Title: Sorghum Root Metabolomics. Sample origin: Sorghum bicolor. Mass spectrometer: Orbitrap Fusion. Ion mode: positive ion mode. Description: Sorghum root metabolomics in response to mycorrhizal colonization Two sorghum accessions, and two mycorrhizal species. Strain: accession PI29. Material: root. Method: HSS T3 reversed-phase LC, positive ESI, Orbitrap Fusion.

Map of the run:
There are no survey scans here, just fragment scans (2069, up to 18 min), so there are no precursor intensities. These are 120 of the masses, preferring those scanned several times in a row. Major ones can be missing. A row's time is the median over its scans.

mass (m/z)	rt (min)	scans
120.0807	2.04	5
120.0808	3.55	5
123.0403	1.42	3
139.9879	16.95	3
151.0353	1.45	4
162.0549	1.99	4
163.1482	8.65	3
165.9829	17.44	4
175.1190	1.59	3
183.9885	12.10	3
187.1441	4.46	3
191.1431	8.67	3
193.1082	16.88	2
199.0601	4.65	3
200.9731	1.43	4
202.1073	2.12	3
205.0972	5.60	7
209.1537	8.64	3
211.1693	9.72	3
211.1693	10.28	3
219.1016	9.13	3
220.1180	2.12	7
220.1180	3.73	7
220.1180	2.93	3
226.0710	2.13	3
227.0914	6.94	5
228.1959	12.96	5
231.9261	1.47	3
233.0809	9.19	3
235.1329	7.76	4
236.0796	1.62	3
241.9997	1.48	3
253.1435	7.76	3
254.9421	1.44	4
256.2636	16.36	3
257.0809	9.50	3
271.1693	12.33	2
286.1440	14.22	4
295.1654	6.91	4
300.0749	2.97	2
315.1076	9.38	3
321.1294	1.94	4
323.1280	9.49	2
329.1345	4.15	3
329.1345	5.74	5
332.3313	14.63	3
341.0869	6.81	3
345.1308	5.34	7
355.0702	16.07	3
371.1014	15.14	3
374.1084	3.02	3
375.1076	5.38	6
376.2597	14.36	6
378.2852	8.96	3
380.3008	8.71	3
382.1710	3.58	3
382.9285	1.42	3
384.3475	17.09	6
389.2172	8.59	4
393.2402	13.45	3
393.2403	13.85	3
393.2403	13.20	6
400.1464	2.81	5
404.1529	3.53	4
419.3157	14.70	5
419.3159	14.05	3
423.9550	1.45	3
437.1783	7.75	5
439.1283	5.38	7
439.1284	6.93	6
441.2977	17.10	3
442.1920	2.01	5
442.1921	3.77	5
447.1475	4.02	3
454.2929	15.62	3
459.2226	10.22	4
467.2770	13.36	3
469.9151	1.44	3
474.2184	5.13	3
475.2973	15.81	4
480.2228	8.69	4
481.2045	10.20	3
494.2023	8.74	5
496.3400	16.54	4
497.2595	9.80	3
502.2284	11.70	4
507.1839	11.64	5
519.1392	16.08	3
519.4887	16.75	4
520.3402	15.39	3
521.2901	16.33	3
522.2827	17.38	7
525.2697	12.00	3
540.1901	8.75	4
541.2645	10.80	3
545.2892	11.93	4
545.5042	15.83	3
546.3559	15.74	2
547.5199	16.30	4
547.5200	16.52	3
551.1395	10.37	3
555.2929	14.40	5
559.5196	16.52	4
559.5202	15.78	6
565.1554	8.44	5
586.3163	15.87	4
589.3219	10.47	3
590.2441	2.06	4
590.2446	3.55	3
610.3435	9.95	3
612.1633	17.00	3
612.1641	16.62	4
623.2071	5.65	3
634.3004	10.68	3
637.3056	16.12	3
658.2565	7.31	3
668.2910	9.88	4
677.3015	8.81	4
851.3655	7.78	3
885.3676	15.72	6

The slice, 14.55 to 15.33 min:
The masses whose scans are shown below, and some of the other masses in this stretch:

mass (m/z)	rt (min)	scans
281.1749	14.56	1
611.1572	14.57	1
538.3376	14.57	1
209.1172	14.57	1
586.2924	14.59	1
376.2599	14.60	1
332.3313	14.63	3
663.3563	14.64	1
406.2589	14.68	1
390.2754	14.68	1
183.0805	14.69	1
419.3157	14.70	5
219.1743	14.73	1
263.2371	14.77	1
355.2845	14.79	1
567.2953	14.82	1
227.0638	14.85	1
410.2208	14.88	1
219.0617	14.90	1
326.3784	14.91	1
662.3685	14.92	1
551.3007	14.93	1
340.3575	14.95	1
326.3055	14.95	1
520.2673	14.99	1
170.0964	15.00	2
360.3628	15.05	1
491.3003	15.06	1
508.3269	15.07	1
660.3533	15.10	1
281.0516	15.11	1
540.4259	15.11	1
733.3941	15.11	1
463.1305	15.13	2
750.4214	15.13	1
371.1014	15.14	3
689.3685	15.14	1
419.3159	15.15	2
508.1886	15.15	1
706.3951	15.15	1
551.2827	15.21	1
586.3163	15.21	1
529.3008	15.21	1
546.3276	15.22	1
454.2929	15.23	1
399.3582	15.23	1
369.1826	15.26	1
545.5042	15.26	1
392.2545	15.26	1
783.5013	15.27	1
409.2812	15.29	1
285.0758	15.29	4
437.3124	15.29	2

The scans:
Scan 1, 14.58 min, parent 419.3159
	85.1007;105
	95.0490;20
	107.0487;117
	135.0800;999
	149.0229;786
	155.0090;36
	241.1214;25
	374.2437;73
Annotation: Tentative composition C26H43O4+. Class: Benzene and substituted derivatives.
Peak assignments:
  85.1007 = C6H13+
  107.0487 = C7H7O+
  135.0800 = C9H11O+
  149.0229 = C8H5O3+

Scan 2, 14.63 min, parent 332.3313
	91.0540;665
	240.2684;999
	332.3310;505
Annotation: Composition C23H42N+; not identified further. Class: Benzene and substituted derivatives.
Peak assignments:
  91.0540 = C7H7+
  240.2684 = C16H34N+
  332.3310 = C23H42N+ (precursor)

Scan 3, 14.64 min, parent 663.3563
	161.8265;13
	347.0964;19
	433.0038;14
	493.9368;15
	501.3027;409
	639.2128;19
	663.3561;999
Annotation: Tentative composition C30H56NaO14+.
Peak assignments:
  347.0964 = C14H19O10+
  501.3027 = C24H46NaO9+
  663.3561 = C30H56NaO14+ (precursor)

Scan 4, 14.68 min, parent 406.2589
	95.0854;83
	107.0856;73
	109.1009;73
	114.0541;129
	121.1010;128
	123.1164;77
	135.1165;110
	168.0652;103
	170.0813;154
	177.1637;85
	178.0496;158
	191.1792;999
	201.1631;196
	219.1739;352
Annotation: Ion C23H36NO5+, likely [M+H]+ of C23H35NO5; structure open.
Peak assignments:
  95.0854 = C7H11+
  107.0856 = C8H11+
  109.1009 = C8H13+
  114.0541 = C5H8NO2+
  121.1010 = C9H13+
  123.1164 = C9H15+
  135.1165 = C10H15+
  168.0652 = C8H10NO3+
  170.0813 = C8H12NO3+
  177.1637 = C13H21+
  178.0496 = C9H8NO3+
  191.1792 = C14H23+
  201.1631 = C15H21+
  219.1739 = C15H23O+

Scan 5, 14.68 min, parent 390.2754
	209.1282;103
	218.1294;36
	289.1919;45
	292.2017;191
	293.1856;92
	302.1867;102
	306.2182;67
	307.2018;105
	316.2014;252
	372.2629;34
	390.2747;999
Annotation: Ion C22H36N3O3+, likely [M+H]+ of C22H35N3O3; structure open.
Peak assignments:
  209.1282 = C11H17N2O2+
  218.1294 = C14H18O2+•
  292.2017 = C16H26N3O2+
  293.1856 = C16H25N2O3+
  302.1867 = C19H26O3+•
  306.2182 = C19H30O3+•
  316.2014 = C18H26N3O2+
  372.2629 = C22H34N3O2+
  390.2747 = C22H36N3O3+ (precursor)
Structure candidates for C22H35N3O3 [M+H]+, most likely first:
  CCC(C)(C)C(=O)Nc1cc(NC(=O)C(C)(C)C)cc(NC(=O)C(C)(C)C)c1 (0.15)
  CC(C)(C)CC(=O)Nc1cc(NC(=O)C(C)(C)C)cc(NC(=O)C(C)(C)C)c1 (0.09)
  none of these (0.76)

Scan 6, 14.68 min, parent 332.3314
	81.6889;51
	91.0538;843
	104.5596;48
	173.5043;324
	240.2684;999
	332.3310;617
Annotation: Benzyl-dimethyl-tetradecylammonium, CCCCCCCCCCCCCC[N+](C)(C)Cc1ccccc1 or a close isomer (C23H42N, [M]+). Class: Benzene and substituted derivatives.
Peak assignments:
  91.0538 = C7H7+
  240.2684 = C16H34N+
  332.3310 = C23H42N+ (precursor)

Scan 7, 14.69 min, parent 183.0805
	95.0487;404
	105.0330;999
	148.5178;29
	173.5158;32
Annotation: [M+H]+ of C13H10O, probably Benzophenone, O=C(c1ccccc1)c1ccccc1. Class: Benzene and substituted derivatives.
Peak assignments:
  95.0487 = C6H7O+
  105.0330 = C7H5O+ benzoyl
Structure candidates for C13H10O [M+H]+, most likely first:
  Benzophenone, O=C(c1ccccc1)c1ccccc1 (0.88)
  none of these (0.12)

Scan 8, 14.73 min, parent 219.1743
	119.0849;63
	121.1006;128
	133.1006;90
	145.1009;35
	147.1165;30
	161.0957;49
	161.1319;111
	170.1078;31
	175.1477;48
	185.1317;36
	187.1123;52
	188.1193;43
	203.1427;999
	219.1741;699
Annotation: Composition C15H23O+; not identified further. Class: Benzene and substituted derivatives.
Peak assignments:
  119.0849 = C9H11+
  121.1006 = C9H13+
  133.1006 = C10H13+
  161.0957 = C11H13O+
  161.1319 = C12H17+
  175.1477 = C13H19+
  203.1427 = C14H19O+
  219.1741 = C15H23O+ (precursor)

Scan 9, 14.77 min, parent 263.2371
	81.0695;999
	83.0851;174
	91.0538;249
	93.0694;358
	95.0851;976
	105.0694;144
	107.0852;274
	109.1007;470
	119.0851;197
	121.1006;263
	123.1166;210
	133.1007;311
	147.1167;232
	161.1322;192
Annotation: Composition C18H31O+; not identified further. Class: Fatty Acyls.
Peak assignments:
  81.0695 = C6H9+
  83.0851 = C6H11+
  91.0538 = C7H7+
  93.0694 = C7H9+
  95.0851 = C7H11+
  105.0694 = C8H9+
  107.0852 = C8H11+
  109.1007 = C8H13+
  119.0851 = C9H11+
  121.1006 = C9H13+
  123.1166 = C9H15+
  133.1007 = C10H13+
  147.1167 = C11H15+
  161.1322 = C12H17+

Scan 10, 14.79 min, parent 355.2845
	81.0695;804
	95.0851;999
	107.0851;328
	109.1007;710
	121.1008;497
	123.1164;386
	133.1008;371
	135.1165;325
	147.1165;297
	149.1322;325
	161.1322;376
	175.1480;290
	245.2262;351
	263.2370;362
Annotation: Composition C21H39O4+; not identified further.
Peak assignments:
  81.0695 = C6H9+
  95.0851 = C7H11+
  107.0851 = C8H11+
  109.1007 = C8H13+
  121.1008 = C9H13+
  123.1164 = C9H15+
  133.1008 = C10H13+
  135.1165 = C10H15+
  147.1165 = C11H15+
  149.1322 = C11H17+
  161.1322 = C12H17+
  175.1480 = C13H19+
  245.2262 = C18H29+
  263.2370 = C18H31O+

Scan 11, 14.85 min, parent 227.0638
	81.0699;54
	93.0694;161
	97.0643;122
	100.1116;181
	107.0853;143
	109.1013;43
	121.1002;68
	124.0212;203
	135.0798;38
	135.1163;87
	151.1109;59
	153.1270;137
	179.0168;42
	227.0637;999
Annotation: Tentative composition C13H11N2S+.

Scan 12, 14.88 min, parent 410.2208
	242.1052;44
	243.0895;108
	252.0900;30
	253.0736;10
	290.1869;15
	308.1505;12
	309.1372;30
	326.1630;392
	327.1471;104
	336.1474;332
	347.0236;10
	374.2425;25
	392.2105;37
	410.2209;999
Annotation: Tentative composition C21H33ClN3O3+.
Peak assignments:
  242.1052 = C11H17ClN3O+
  243.0895 = C11H16ClN2O2+
  252.0900 = C12H15ClN3O+
  336.1474 = C19H25ClO3+•
  374.2425 = C21H32N3O3+
  410.2209 = C21H33ClN3O3+ (precursor)

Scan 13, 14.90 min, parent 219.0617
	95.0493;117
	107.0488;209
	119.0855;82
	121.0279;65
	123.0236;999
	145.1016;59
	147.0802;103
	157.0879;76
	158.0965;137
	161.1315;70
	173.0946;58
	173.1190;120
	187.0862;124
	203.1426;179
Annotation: [M+H]+ of C13H8F2O; a weak lead is 4,4`-Difluorobenzophenonen, O=C(c1ccc(F)cc1)c1ccc(F)cc1 or something close to it.
Peak assignments:
  95.0493 = C6H7O+
  107.0488 = C7H7O+
Structure candidates for C13H8F2O [M+H]+, most likely first:
  4,4`-Difluorobenzophenonen, O=C(c1ccc(F)cc1)c1ccc(F)cc1 (0.36)
  none of these (0.64)

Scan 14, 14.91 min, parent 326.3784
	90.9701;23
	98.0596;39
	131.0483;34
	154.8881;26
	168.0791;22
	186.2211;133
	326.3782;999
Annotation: Composition C22H48N+; not identified further.

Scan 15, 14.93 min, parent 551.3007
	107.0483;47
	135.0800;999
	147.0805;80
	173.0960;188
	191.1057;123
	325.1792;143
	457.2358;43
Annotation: Tentative composition C33H43O7+. Class: Benzene and substituted derivatives.
Peak assignments:
  107.0483 = C7H7O+
  135.0800 = C9H11O+
  147.0805 = C10H11O+
  173.0960 = C12H13O+
  191.1057 = C12H15O2+
  325.1792 = C21H25O3+
  457.2358 = C30H33O4+

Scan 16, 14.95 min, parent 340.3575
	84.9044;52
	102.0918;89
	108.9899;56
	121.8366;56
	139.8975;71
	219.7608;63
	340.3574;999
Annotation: Tentative composition C22H46NO+. Another ion of the same compound would help confirm this.

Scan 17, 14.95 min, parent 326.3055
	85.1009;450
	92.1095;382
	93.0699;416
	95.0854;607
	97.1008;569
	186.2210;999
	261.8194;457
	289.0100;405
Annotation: Composition C20H40NO2+; not identified further.
Peak assignments:
  85.1009 = C6H13+
  93.0699 = C7H9+
  95.0854 = C7H11+
  97.1008 = C7H13+
  186.2210 = C12H28N+

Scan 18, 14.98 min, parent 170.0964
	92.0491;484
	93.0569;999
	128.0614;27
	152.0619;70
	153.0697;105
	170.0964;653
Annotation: Composition C12H12N+; not identified further. Class: Benzene and substituted derivatives.
Peak assignments:
  92.0491 = C6H6N+
  93.0569 = C6H7N+•
  153.0697 = C12H9+
  170.0964 = C12H12N+ (precursor)

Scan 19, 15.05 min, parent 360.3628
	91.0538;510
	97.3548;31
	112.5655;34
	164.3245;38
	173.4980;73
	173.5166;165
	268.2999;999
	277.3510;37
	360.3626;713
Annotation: Cetalkonium, CCCCCCCCCCCCCCCC[N+](C)(C)Cc1ccccc1 or a close isomer (C25H46N, [M]+).
Peak assignments:
  91.0538 = C7H7+
  268.2999 = C18H38N+
  360.3626 = C25H46N+ (precursor)

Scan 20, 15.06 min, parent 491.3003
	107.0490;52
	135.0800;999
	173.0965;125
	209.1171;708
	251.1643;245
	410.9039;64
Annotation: Ion C28H43O7+, likely [M+H]+ of C28H42O7; structure open. Class: Benzene and substituted derivatives.
Peak assignments:
  107.0490 = C7H7O+
  135.0800 = C9H11O+
  173.0965 = C12H13O+
  209.1171 = C12H17O3+
  251.1643 = C15H23O3+

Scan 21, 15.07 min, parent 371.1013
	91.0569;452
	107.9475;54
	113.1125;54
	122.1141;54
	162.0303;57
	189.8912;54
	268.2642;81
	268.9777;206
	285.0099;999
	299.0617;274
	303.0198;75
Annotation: Reads as siloxane background ion.

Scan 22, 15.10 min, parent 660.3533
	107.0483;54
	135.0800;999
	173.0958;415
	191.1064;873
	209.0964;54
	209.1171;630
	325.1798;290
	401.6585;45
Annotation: [M+NH4]+ of C39H46O8, probably CC(C)(c1ccc(OCC(O)CO)cc1)c1ccc(OCC(O)COc2ccc(C(C)(C)c3ccc(OCC4CO4)cc3)cc2)cc1.
Peak assignments:
  107.0483 = C7H7O+
  135.0800 = C9H11O+
  173.0958 = C12H13O+
  191.1064 = C12H15O2+ (piece *C(C)(C)c1ccc(OCC2CO2)cc1)
  209.0964 = C15H13O+
  209.1171 = C12H17O3+ (piece *C(C)(C)c1ccc(OCC(O)CO)cc1)
  325.1798 = C21H25O3+
Structure candidates for C39H46O8 [M+NH4]+, most likely first:
  CC(C)(c1ccc(OCC(O)CO)cc1)c1ccc(OCC(O)COc2ccc(C(C)(C)c3ccc(OCC4CO4)cc3)cc2)cc1 (0.76)
  none of these (0.24)

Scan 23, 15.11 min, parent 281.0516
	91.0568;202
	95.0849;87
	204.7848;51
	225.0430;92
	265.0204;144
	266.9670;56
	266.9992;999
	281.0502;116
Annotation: Reads as siloxane background ion.

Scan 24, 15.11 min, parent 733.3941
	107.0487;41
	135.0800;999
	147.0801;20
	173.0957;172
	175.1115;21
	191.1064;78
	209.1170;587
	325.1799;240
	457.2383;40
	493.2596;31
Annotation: [M+H]+ of C43H56O10; a weak lead is CC(C)(c1ccc(OCC(O)CO)cc1)c1ccc(OCC(O)CCCC(O)COc2ccc(C(C)(C)c3ccc(OCC(O)CO)cc3)cc2)cc1 or something close to it. Class: Benzene and substituted derivatives.
Peak assignments:
  107.0487 = C7H7O+
  135.0800 = C9H11O+
  173.0957 = C12H13O+
  191.1064 = C12H15O2+
  209.1170 = C12H17O3+
  325.1799 = C21H25O3+

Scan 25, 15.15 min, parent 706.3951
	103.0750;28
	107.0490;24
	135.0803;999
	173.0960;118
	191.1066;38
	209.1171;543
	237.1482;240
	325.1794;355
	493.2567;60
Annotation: Ranked ion formulas (unconfirmed): C41H56NO9+ 0.68. Top candidate: [M+H]+ of C41H55NO9. Assuming C41H56NO9+: assigned product ions: 493.2567 C30H37O6+, 325.1794 C21H25O3+, 237.1482 C14H21O3+, 209.1171 C12H17O3+, 173.0960 C12H13O+, 135.0803 C9H11O+.

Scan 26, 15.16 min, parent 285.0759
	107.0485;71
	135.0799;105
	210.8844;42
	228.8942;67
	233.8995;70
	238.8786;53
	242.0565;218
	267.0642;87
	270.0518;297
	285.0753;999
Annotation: [M+H]+ of C16H12O5; a weak lead is Acacetin, COc1ccc(-c2cc(=O)c3c(O)cc(O)cc3o2)cc1 or something close to it.
Peak assignments:
  107.0485 = C7H7O+
  242.0565 = C14H10O4+•
  267.0642 = C16H11O4+
  270.0518 = C15H10O5+•
  285.0753 = C16H13O5+ (precursor)
Structure candidates for C16H12O5 [M+H]+, most likely first:
  Acacetin, COc1ccc(-c2cc(=O)c3c(O)cc(O)cc3o2)cc1 (0.21)
  Genkwanin, COc1cc(O)c2c(=O)cc(-c3ccc(O)cc3)oc2c1 (0.08)
  none of these (0.71)

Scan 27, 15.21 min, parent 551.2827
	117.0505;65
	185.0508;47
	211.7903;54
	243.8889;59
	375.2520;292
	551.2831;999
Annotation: Ion C27H44NaO10+, likely [M+Na]+ of C27H44O10; structure open. A better scan would help confirm this.
Peak assignments:
  375.2520 = C23H35O4+
  551.2831 = C27H44NaO10+ (precursor)

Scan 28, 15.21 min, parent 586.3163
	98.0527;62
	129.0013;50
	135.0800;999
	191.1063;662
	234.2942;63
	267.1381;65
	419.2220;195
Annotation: [M+NH4]+ of C36H40O6; best candidate, uncertain: CC(C)(c1ccc(O)cc1)c1ccc(OCC(O)COc2ccc(C(C)(C)c3ccc(OCC4CO4)cc3)cc2)cc1. Class: Benzene and substituted derivatives.
Peak assignments:
  135.0800 = C9H11O+
  191.1063 = C12H15O2+
  267.1381 = C18H19O2+
  419.2220 = C30H29NO+•
Structure candidates for C36H40O6 [M+NH4]+, most likely first:
  CC(C)(c1ccc(O)cc1)c1ccc(OCC(O)COc2ccc(C(C)(C)c3ccc(OCC4CO4)cc3)cc2)cc1 (0.56)
  CC1(C)c2ccc(cc2)OCC(O)COc2ccc(cc2)C(C)(C)c2ccc(cc2)OCC(O)COc2ccc1cc2 (0.12)
  none of these (0.32)

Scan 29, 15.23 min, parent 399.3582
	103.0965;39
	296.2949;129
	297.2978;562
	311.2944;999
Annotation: Ion C23H47N2O3+, likely [M+H]+ of C23H46N2O3; structure open.
Peak assignments:
  296.2949 = C19H38NO+
  311.2944 = C20H39O2+
Structure candidates for C23H46N2O3 [M+H]+, most likely first:
  pendecamaine, CCCCCCCCCCCCCCCC(=O)NCCC[N+](C)(C)CC(=O)[O-] (0.30)
  none of these (0.70)

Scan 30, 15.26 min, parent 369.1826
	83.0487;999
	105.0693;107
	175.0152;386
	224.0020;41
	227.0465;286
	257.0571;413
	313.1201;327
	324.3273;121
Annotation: Tentative composition C19H30O5P+.
Peak assignments:
  83.0487 = C5H7O+
  105.0693 = C8H9+
  175.0152 = C6H8O4P+
  227.0465 = C10H12O4P+
  257.0571 = C11H14O5P+
Structure candidates for C19H29O5P [M+H]+, most likely first:
  CC(C)(C)c1ccc(OP2(=O)OCC3(COC3)CO2)c(C(C)(C)C)c1 (in silico) (0.14)
  none of these (0.86)

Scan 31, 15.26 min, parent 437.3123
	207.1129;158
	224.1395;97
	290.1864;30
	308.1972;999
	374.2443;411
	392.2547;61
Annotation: Appears at about the same time as scan 29, and the two masses fit one molecule, C23H46N2O3, as [M+H]+ there and [M+K]+ here. From this scan alone: Ranked ion formulas (unconfirmed): C23H41N4O4+ 0.23.

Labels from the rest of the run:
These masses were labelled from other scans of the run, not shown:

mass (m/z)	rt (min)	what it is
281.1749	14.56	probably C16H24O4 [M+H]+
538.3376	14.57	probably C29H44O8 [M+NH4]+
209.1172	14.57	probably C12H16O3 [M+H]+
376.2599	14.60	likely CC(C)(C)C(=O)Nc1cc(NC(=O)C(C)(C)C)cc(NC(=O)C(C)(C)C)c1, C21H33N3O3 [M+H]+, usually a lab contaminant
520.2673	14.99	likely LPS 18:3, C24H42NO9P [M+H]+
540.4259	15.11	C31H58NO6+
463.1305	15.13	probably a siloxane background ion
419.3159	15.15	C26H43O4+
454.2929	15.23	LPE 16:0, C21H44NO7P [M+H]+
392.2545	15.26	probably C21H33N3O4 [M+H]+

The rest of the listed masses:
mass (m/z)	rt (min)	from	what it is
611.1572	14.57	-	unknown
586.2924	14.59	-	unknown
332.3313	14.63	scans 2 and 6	Benzyl-dimethyl-tetradecylammonium or an isomer, C23H42N [M]+, usually a lab contaminant
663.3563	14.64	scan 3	tentatively C30H56NaO14+
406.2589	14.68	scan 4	probably C23H35NO5 [M+H]+
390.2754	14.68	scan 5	probably C22H35N3O3 [M+H]+
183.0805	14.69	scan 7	likely Benzophenone, C13H10O [M+H]+, usually a lab contaminant
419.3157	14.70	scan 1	tentatively C26H43O4+
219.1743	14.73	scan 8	C15H23O+
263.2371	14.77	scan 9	C18H31O+
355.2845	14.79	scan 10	C21H39O4+
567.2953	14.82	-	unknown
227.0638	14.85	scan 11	tentatively C13H11N2S+
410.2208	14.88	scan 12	tentatively C21H33ClN3O3+
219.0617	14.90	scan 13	tentatively 4,4`-Difluorobenzophenonen or an isomer, C13H8F2O [M+H]+
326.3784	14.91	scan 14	probably C22H48N+
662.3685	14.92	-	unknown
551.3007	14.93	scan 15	tentatively C33H43O7+
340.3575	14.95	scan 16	tentatively C22H46NO+
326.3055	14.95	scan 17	C20H40NO2+
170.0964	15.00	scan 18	C12H12N+
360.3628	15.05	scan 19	Cetalkonium or an isomer, C25H46N [M]+, usually a lab contaminant
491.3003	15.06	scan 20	probably C28H42O7 [M+H]+
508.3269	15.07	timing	probably [M+NH4]+ of the molecule that gives 491.3003 (C28H42O7)
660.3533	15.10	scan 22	likely CC(C)(c1ccc(OCC(O)CO)cc1)c1ccc(OCC(O)COc2ccc(C(C)(C)c3ccc(OCC4CO4)cc3)cc2)cc1, C39H46O8 [M+NH4]+, usually a lab contaminant
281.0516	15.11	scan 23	probably a siloxane background ion
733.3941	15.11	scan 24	tentatively CC(C)(c1ccc(OCC(O)CO)cc1)c1ccc(OCC(O)CCCC(O)COc2ccc(C(C)(C)c3ccc(OCC(O)CO)cc3)cc2)cc1 or an isomer, C43H56O10 [M+H]+
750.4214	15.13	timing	probably [M+NH4]+ of the molecule that gives 733.3941 (C43H56O10)
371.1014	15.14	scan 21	probably a siloxane background ion
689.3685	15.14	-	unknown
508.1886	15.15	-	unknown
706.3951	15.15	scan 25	unknown
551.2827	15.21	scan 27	probably C27H44O10 [M+Na]+
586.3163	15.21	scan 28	tentatively CC(C)(c1ccc(O)cc1)c1ccc(OCC(O)COc2ccc(C(C)(C)c3ccc(OCC4CO4)cc3)cc2)cc1, C36H40O6 [M+NH4]+, usually a lab contaminant
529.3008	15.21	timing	probably [M+H]+ of the molecule that gives 551.2827 (C27H44O10)
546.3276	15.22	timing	probably [M+NH4]+ of the molecule that gives 551.2827 (C27H44O10)
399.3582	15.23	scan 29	probably C23H46N2O3 [M+H]+
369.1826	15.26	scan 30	tentatively C19H30O5P+
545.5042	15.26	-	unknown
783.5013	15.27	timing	probably [2M+H]+ of the molecule that gives 392.2545 (C21H33N3O4)
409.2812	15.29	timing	probably [M+NH4]+ of the molecule that gives 392.2545 (C21H33N3O4)
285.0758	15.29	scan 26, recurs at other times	tentatively Acacetin or an isomer, C16H12O5 [M+H]+ (perhaps background, or a peak's tail)
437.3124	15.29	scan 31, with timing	probably [M+K]+ of the molecule that gives 399.3582 (C23H46N2O3)

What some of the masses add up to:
- At 15.06 min, 2 masses probably come from one molecule, C28H42O7: 491.3003 [M+H]+ and 508.3269 [M+NH4]+.
- At 15.11 min, 2 masses probably come from one molecule, tentatively CC(C)(c1ccc(OCC(O)CO)cc1)c1ccc(OCC(O)CCCC(O)COc2ccc(C(C)(C)c3ccc(OCC(O)CO)cc3)cc2)cc1 or an isomer (C43H56O10): 733.3941 [M+H]+ and 750.4214 [M+NH4]+.
- At 15.21 min, 3 masses probably come from one molecule, C27H44O10: 551.2827 [M+Na]+, 529.3008 [M+H]+ and 546.3276 [M+NH4]+.
- At 15.23 min, 2 masses probably come from one molecule, C23H46N2O3: 399.3582 [M+H]+ and 437.3124 [M+K]+.
- At 15.26 min, 3 masses probably come from one molecule, C21H33N3O4: 392.2545 [M+H]+, 409.2812 [M+NH4]+ and 783.5013 [2M+H]+.